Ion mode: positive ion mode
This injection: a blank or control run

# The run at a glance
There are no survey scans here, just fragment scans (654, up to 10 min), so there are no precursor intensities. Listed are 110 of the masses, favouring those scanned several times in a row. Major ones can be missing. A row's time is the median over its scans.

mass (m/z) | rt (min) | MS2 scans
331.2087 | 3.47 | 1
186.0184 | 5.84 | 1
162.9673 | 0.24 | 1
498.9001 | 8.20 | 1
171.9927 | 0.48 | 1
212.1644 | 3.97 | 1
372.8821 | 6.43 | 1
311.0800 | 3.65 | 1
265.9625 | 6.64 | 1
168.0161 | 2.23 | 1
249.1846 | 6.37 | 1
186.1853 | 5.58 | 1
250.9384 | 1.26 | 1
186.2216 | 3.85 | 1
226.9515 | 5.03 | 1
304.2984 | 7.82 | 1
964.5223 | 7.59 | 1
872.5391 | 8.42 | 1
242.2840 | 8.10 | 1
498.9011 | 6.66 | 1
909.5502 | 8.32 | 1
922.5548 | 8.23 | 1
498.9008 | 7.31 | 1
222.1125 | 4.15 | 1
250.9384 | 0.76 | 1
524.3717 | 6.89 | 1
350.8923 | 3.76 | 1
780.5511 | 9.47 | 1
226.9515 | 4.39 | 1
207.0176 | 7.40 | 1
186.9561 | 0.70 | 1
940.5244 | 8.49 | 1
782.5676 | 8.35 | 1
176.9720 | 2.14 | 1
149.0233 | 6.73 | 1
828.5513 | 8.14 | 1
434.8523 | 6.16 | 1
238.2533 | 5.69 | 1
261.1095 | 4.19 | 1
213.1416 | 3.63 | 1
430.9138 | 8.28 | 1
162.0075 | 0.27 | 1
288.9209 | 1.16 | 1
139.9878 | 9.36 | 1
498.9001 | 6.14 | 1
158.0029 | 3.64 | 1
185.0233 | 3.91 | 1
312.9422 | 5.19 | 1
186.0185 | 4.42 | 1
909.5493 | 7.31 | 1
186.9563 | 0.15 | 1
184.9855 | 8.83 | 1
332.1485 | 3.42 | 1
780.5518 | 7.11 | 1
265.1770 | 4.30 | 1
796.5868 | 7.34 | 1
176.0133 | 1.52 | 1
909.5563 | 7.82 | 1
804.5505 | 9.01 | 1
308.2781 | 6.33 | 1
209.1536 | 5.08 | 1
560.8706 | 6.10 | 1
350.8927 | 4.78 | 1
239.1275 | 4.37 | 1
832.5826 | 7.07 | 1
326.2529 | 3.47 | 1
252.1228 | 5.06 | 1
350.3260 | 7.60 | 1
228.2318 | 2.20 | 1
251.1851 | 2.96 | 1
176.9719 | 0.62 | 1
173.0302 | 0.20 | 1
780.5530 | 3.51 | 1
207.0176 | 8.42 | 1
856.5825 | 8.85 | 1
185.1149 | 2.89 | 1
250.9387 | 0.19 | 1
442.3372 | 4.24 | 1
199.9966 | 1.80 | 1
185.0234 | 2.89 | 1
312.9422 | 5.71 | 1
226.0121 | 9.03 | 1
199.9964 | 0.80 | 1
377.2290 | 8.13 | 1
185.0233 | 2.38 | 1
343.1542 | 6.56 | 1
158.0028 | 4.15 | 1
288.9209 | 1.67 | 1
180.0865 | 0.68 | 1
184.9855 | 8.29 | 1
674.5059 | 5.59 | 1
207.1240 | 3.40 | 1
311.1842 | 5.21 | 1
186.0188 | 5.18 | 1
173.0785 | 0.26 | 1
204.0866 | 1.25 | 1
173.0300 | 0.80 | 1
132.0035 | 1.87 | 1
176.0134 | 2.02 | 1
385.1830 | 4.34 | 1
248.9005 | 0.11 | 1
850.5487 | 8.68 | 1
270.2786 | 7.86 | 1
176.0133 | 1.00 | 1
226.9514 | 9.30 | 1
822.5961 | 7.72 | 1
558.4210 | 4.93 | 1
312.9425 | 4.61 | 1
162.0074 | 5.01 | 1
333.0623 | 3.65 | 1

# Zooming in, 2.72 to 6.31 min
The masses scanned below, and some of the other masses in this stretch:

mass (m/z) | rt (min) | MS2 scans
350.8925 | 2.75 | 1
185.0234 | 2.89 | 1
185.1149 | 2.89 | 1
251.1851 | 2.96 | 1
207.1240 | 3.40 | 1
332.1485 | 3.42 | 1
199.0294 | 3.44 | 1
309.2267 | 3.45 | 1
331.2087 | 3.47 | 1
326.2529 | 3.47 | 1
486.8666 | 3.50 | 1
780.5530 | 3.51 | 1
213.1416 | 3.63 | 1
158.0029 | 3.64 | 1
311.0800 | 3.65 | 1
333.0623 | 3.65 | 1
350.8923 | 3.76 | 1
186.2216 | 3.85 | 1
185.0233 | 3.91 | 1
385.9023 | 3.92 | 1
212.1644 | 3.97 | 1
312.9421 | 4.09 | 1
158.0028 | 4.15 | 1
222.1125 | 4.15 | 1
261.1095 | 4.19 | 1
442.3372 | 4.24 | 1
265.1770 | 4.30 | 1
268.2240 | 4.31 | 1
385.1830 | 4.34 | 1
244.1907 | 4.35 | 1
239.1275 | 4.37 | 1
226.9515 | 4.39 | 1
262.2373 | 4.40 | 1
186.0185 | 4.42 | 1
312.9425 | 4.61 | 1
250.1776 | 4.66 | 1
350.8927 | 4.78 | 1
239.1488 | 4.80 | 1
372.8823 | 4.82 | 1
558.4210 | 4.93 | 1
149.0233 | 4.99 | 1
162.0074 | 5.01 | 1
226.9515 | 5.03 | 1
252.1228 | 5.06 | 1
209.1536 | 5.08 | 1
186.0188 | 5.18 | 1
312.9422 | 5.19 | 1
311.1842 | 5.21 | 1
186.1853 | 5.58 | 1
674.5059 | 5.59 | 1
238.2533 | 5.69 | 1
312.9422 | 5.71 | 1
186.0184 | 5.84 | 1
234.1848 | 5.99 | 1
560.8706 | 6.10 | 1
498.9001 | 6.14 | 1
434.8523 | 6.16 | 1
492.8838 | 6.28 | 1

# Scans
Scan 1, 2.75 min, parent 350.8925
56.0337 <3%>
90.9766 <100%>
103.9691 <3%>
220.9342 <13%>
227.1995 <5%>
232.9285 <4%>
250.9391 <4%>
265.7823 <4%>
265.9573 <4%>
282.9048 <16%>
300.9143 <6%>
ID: Likely inorganic or metal-containing ion.

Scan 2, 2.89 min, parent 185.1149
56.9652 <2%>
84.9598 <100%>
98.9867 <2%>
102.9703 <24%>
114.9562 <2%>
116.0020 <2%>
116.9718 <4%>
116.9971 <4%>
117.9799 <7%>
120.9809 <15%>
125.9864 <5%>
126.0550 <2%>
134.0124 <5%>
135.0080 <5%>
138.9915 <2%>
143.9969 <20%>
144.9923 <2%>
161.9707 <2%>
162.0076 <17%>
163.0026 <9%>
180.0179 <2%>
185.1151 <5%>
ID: The ion is C8H18NaO3+. Another ion of the same compound would help confirm this. Much of the strong signal is not assigned to this ion.

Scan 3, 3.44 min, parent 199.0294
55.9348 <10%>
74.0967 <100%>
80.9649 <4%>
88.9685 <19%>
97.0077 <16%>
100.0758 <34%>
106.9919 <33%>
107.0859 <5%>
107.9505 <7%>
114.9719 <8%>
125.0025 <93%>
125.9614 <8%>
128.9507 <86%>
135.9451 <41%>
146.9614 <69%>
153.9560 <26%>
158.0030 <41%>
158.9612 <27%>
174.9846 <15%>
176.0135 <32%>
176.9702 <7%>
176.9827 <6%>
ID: Likely inorganic or metal-containing ion. A better scan would help confirm this.

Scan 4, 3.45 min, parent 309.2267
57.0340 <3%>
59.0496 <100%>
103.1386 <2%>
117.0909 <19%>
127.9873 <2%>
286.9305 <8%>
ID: Ion C15H33O6+, likely [M+H]+ of C15H32O6; structure open. Likely class: Organooxygen compounds.
Peaks: 59.0496 = C3H7O+; 117.0909 = C6H13O2+
Chance of each structure for C15H32O6 [M+H]+: 0.28 PPG (5), CC(O)COC(C)COC(C)COC(C)COC(C)CO; 0.08 CC(O)COCC(C)OC(C)COCC(C)OC(C)CO; 0.04 CC(O)COC(C)COCC(C)OCC(C)OCC(C)O; 0.03 OCCCOCCCOCCCOCCCOCCCO; 0.57 something else

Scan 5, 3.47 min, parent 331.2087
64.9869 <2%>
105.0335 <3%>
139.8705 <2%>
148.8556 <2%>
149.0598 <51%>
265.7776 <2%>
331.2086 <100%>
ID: Comes out with scan 4, and together they fit one molecule, C15H32O6, as [M+H]+ there and [M+Na]+ here. Without that clue: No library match. Candidate ion formulas, none certain: C15H32NaO6+ 0.10.

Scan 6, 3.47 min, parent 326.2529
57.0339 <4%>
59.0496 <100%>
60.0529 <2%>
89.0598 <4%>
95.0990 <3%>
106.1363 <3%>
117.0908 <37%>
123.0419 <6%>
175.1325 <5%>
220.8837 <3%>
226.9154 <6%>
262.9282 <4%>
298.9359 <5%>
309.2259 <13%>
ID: Elutes with scan 4, and the two masses fit one molecule, C15H32O6, as [M+H]+ there and [M+NH4]+ here. [M+NH4]+ of C15H32O6; best candidate, uncertain: PPG (5), CC(O)COC(C)COC(C)COC(C)COC(C)CO. Likely class: Organooxygen compounds.
Peaks: 59.0496 = C3H7O+; 117.0908 = C6H13O2+; 175.1325 = C9H19O3+; 309.2259 = C15H33O6+ (loss of NH3)
Chance of each structure for C15H32O6 [M+NH4]+: 0.70 PPG (5), CC(O)COC(C)COC(C)COC(C)COC(C)CO; 0.09 OCCCOCCCOCCCOCCCOCCCO; 0.03 CC(O)COCC(C)OC(C)COCC(C)OC(C)CO; 0.18 something else

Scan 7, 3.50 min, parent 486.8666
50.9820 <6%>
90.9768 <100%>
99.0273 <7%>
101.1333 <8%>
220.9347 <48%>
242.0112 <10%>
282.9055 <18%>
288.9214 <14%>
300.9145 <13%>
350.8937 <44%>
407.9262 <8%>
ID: Likely inorganic or metal-containing ion.

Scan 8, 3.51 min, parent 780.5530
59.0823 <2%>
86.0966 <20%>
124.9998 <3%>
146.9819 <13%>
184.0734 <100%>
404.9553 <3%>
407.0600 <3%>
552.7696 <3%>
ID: Ion C44H79NO8P+, likely [M+H]+ of C44H78NO8P; structure open. Likely class: Glycerophospholipids.
Peaks: 86.0966 = C5H12N+; 184.0734 = C5H15NO4P+

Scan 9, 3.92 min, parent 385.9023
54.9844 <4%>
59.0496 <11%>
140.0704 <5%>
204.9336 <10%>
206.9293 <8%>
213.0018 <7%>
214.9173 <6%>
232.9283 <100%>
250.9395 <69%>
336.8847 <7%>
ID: Likely inorganic or metal-containing ion.

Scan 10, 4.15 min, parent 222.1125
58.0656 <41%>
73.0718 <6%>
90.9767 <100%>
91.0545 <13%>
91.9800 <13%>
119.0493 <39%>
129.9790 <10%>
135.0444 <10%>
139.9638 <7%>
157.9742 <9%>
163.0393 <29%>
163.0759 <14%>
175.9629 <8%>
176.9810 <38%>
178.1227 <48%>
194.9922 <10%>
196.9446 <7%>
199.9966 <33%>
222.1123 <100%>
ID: Ion formula probably C12H16NO3+. The call may need more than this one scan.
Peaks: 58.0656 = C3H8N+; 91.0545 = C7H7+; 119.0493 = C8H7O+; 135.0444 = C8H7O2+ (loss of C4H9NO); 163.0393 = C9H7O3+ (loss of C3H9N); 163.0759 = C10H11O2+ (loss of C2H5NO); 178.1227 = C11H16NO+ (loss of CO2); 222.1123 = C12H16NO3+ (precursor)
Chance of each structure for C12H16NO3 [M]+: 0.08 C[N+](C)(C)CC(=O)c1ccc(C(=O)O)cc1 (in silico); 0.07 C[N+](C)(C)C(C(=O)O)C(=O)c1ccccc1 (in silico); 0.85 something else

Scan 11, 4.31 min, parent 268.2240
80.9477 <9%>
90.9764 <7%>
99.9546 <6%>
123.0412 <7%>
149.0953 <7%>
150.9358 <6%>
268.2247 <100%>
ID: Ion formula probably C14H31NNaO2+. Another ion of the same compound would help confirm this.

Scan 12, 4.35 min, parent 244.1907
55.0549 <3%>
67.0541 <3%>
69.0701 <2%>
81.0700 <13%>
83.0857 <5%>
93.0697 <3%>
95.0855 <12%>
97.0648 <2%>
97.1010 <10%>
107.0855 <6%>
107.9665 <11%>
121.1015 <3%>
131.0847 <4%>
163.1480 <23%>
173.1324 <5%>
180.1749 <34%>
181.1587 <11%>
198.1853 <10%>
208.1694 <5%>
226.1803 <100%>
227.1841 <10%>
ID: Ion C13H26NO3+, likely [M+H]+ of C13H25NO3; structure open. Likely class: Fatty Acyls.
Peaks: 81.0700 = C6H9+; 83.0857 = C6H11+; 95.0855 = C7H11+; 97.1010 = C7H13+; 107.0855 = C8H11+; 163.1480 = C12H19+; 173.1324 = C13H17+; 180.1749 = C12H22N+ (loss of CH2O2 + H2O); 181.1587 = C12H21O+ (loss of CH5NO2); 198.1853 = C12H24NO+ (loss of CH2O2); 208.1694 = C13H22NO+ (loss of 2 H2O); 226.1803 = C13H24NO2+ (loss of H2O)
Chance of each structure for C13H25NO3 [M+H]+: 0.21 13-amino-13-oxotridecanoic acid, NC(=O)CCCCCCCCCCCC(=O)O (in silico); 0.79 something else

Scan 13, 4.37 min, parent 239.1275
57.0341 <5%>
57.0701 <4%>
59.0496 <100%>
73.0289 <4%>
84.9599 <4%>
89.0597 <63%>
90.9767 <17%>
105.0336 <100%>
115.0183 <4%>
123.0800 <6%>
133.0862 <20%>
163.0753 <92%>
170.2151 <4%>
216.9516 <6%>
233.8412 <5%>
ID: Ion C13H19O4+, likely [M+H]+ of C13H18O4; structure open.
Peaks: 57.0341 = C3H5O+; 57.0701 = C4H9+; 59.0496 = C3H7O+; 89.0597 = C4H9O2+; 105.0336 = C7H5O+; 123.0800 = C8H11O+; 133.0862 = C6H13O3+; 163.0753 = C10H11O2+ (loss of C3H8O2)
Chance of each structure for C13H18O4 [M+H]+: 0.14 2-[2-(2-methoxyethoxy)ethoxy]-1-phenylethanone, COCCOCCOCC(=O)c1ccccc1; 0.09 1-(2-hydroxypropoxy)propan-2-yl benzoate, CC(O)COCC(C)OC(=O)c1ccccc1; 0.77 something else

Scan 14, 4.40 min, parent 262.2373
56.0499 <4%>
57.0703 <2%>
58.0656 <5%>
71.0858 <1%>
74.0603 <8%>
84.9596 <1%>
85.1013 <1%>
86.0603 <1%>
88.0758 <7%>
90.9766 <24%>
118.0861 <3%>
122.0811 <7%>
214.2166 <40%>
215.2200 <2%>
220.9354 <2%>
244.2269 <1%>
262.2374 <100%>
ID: The ion is C14H32NO3+. Likely class: Organonitrogen compounds.
Peaks: 56.0499 = C3H6N+; 57.0703 = C4H9+; 58.0656 = C3H8N+; 74.0603 = C3H8NO+; 88.0758 = C4H10NO+; 118.0861 = C5H12NO2+; 122.0811 = C4H12NO3+; 214.2166 = C13H28NO+ (loss of CH4O2); 262.2374 = C14H32NO3+ (precursor)
Chance of each structure for C14H32NO3 [M]+: 0.15 CCCCCCCCCC[N+](O)(CCO)CCO (in silico); 0.85 something else

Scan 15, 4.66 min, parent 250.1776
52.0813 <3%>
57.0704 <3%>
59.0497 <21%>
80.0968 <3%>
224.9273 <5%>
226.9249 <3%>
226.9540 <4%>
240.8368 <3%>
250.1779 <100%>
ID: The ion is C13H25NNaO2+. Another ion of the same compound would help confirm this.
Peaks: 57.0704 = C4H9+; 59.0497 = C3H7O+; 250.1779 = C13H25NNaO2+ (precursor)

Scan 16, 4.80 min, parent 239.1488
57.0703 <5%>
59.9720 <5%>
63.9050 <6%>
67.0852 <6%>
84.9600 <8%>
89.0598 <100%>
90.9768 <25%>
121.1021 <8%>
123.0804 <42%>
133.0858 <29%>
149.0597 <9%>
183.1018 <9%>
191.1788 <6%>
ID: Ion C10H23O6+, likely [M+H]+ of C10H22O6; structure open. Likely class: Organooxygen compounds.
Peaks: 57.0703 = C4H9+; 89.0598 = C4H9O2+; 121.1021 = C9H13+; 123.0804 = C8H11O+; 133.0858 = C6H13O3+

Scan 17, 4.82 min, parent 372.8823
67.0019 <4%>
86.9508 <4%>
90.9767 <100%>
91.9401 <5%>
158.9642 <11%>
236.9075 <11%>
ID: Likely inorganic or metal-containing ion.

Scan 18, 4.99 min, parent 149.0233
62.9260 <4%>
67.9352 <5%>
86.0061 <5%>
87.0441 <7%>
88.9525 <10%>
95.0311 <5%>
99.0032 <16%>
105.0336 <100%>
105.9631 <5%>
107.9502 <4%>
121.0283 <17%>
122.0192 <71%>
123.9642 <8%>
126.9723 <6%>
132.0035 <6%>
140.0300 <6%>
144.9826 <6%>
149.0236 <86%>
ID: The ion is C8H5O3+. A better scan would help confirm this.
Peaks: 105.0336 = C7H5O+ (loss of CO2); 121.0283 = C7H5O2+ (loss of CO); 149.0236 = C8H5O3+ (precursor)

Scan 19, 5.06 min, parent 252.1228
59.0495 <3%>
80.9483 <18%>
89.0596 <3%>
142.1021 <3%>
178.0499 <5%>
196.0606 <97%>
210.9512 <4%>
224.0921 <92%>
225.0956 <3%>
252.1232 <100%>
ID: Ion C13H18NO4+, likely [M+H]+ of C13H17NO4; structure open. Likely class: Pyridines and derivatives.
Peaks: 178.0499 = C9H8NO3+ (loss of C4H10O); 196.0606 = C9H10NO4+ (loss of C4H8); 224.0921 = C11H14NO4+ (loss of C2H4); 252.1232 = C13H18NO4+ (precursor)
Chance of each structure for C13H17NO4 [M+H]+: 0.54 CCOC(=O)c1cc(C(=O)OCC)c(C)nc1C; 0.08 diethyl 2-ethylpyridine-3,5-dicarboxylate, CCOC(=O)c1cnc(CC)c(C(=O)OCC)c1; 0.38 something else

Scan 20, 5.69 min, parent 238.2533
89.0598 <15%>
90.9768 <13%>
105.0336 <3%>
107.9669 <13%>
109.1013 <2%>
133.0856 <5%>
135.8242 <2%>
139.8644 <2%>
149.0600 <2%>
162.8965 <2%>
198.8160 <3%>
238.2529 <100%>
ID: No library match. Formula: undetermined.

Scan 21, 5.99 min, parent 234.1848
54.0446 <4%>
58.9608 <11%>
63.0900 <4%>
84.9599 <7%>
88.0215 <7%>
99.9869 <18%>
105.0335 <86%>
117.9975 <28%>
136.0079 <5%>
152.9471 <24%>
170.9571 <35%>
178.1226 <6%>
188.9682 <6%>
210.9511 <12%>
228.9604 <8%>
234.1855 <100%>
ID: Ion formula probably C15H24NO+.

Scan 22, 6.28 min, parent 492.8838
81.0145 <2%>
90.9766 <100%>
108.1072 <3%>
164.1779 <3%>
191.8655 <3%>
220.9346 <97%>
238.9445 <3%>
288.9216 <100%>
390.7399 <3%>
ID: Likely inorganic or metal-containing ion.

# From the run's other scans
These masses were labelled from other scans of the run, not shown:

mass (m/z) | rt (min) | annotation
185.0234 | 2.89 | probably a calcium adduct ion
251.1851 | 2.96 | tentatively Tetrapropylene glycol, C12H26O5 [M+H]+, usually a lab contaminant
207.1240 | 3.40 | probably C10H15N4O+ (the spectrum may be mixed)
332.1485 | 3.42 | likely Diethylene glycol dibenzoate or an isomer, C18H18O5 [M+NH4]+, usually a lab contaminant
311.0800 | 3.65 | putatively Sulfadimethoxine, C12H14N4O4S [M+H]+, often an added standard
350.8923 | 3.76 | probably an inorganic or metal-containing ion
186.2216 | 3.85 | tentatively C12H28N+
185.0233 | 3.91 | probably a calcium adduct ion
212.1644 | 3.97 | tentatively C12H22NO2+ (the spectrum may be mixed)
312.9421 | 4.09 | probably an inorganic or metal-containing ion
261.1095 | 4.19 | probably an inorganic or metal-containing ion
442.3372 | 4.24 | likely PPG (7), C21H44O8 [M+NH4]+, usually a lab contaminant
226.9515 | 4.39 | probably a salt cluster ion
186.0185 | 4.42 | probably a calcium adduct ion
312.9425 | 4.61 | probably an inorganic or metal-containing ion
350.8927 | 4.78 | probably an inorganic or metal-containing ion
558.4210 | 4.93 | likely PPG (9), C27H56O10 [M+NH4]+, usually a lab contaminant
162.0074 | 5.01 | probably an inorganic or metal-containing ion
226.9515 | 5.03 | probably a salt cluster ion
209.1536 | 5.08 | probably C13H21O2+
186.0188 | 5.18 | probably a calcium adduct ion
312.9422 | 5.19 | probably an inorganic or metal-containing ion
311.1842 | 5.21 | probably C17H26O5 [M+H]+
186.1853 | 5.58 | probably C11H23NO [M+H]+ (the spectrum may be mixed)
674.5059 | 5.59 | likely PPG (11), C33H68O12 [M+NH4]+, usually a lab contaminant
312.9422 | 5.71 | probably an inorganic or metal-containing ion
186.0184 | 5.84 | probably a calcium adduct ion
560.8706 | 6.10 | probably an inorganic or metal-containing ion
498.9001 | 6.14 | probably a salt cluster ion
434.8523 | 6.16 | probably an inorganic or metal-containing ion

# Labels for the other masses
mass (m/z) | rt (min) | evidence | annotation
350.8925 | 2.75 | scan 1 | probably an inorganic or metal-containing ion
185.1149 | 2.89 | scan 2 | probably C8H18NaO3+ (the spectrum may be mixed)
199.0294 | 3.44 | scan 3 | probably an inorganic or metal-containing ion
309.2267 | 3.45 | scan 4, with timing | probably [M+H]+ of the molecule that gives 326.2529 (tentatively PPG (5)), usually a lab contaminant
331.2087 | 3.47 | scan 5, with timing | probably [M+Na]+ of the molecule that gives 326.2529 (tentatively PPG (5)), usually a lab contaminant
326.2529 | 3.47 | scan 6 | tentatively PPG (5), C15H32O6 [M+NH4]+, usually a lab contaminant
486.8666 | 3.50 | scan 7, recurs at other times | probably an inorganic or metal-containing ion (perhaps background, or a peak's tail)
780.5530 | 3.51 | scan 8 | probably C44H78NO8P [M+H]+
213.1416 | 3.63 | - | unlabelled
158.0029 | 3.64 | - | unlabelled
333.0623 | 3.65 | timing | probably [M+Na]+ of the molecule that gives 311.0800 (putatively Sulfadimethoxine), often an added standard
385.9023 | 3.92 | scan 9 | probably an inorganic or metal-containing ion
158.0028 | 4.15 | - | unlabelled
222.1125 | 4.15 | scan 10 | tentatively C12H16NO3+
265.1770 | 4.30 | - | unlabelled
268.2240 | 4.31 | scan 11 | tentatively C14H31NNaO2+
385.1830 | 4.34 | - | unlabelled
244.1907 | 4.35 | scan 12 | probably C13H25NO3 [M+H]+
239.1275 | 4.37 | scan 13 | probably C13H18O4 [M+H]+
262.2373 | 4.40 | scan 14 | C14H32NO3+
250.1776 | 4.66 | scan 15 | probably C13H25NNaO2+
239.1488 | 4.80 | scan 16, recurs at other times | probably C10H22O6 [M+H]+ (perhaps background, or a peak's tail)
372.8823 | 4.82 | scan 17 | probably an inorganic or metal-containing ion
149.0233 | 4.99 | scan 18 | probably C8H5O3+
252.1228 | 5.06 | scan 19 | probably C13H17NO4 [M+H]+
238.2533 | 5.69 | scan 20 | unlabelled
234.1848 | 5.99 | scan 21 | tentatively C15H24NO+
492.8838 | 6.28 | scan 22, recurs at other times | probably an inorganic or metal-containing ion (perhaps background, or a peak's tail)

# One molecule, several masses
- At 3.47 min, 3 masses probably come from one molecule, tentatively PPG (5) (C15H32O6), usually a lab contaminant: 326.2529 [M+NH4]+, 309.2267 [M+H]+ and 331.2087 [M+Na]+.
- At 3.65 min, 2 masses probably come from one molecule, putatively Sulfadimethoxine (C12H14N4O4S), often an added standard: 311.0800 [M+H]+ and 333.0623 [M+Na]+.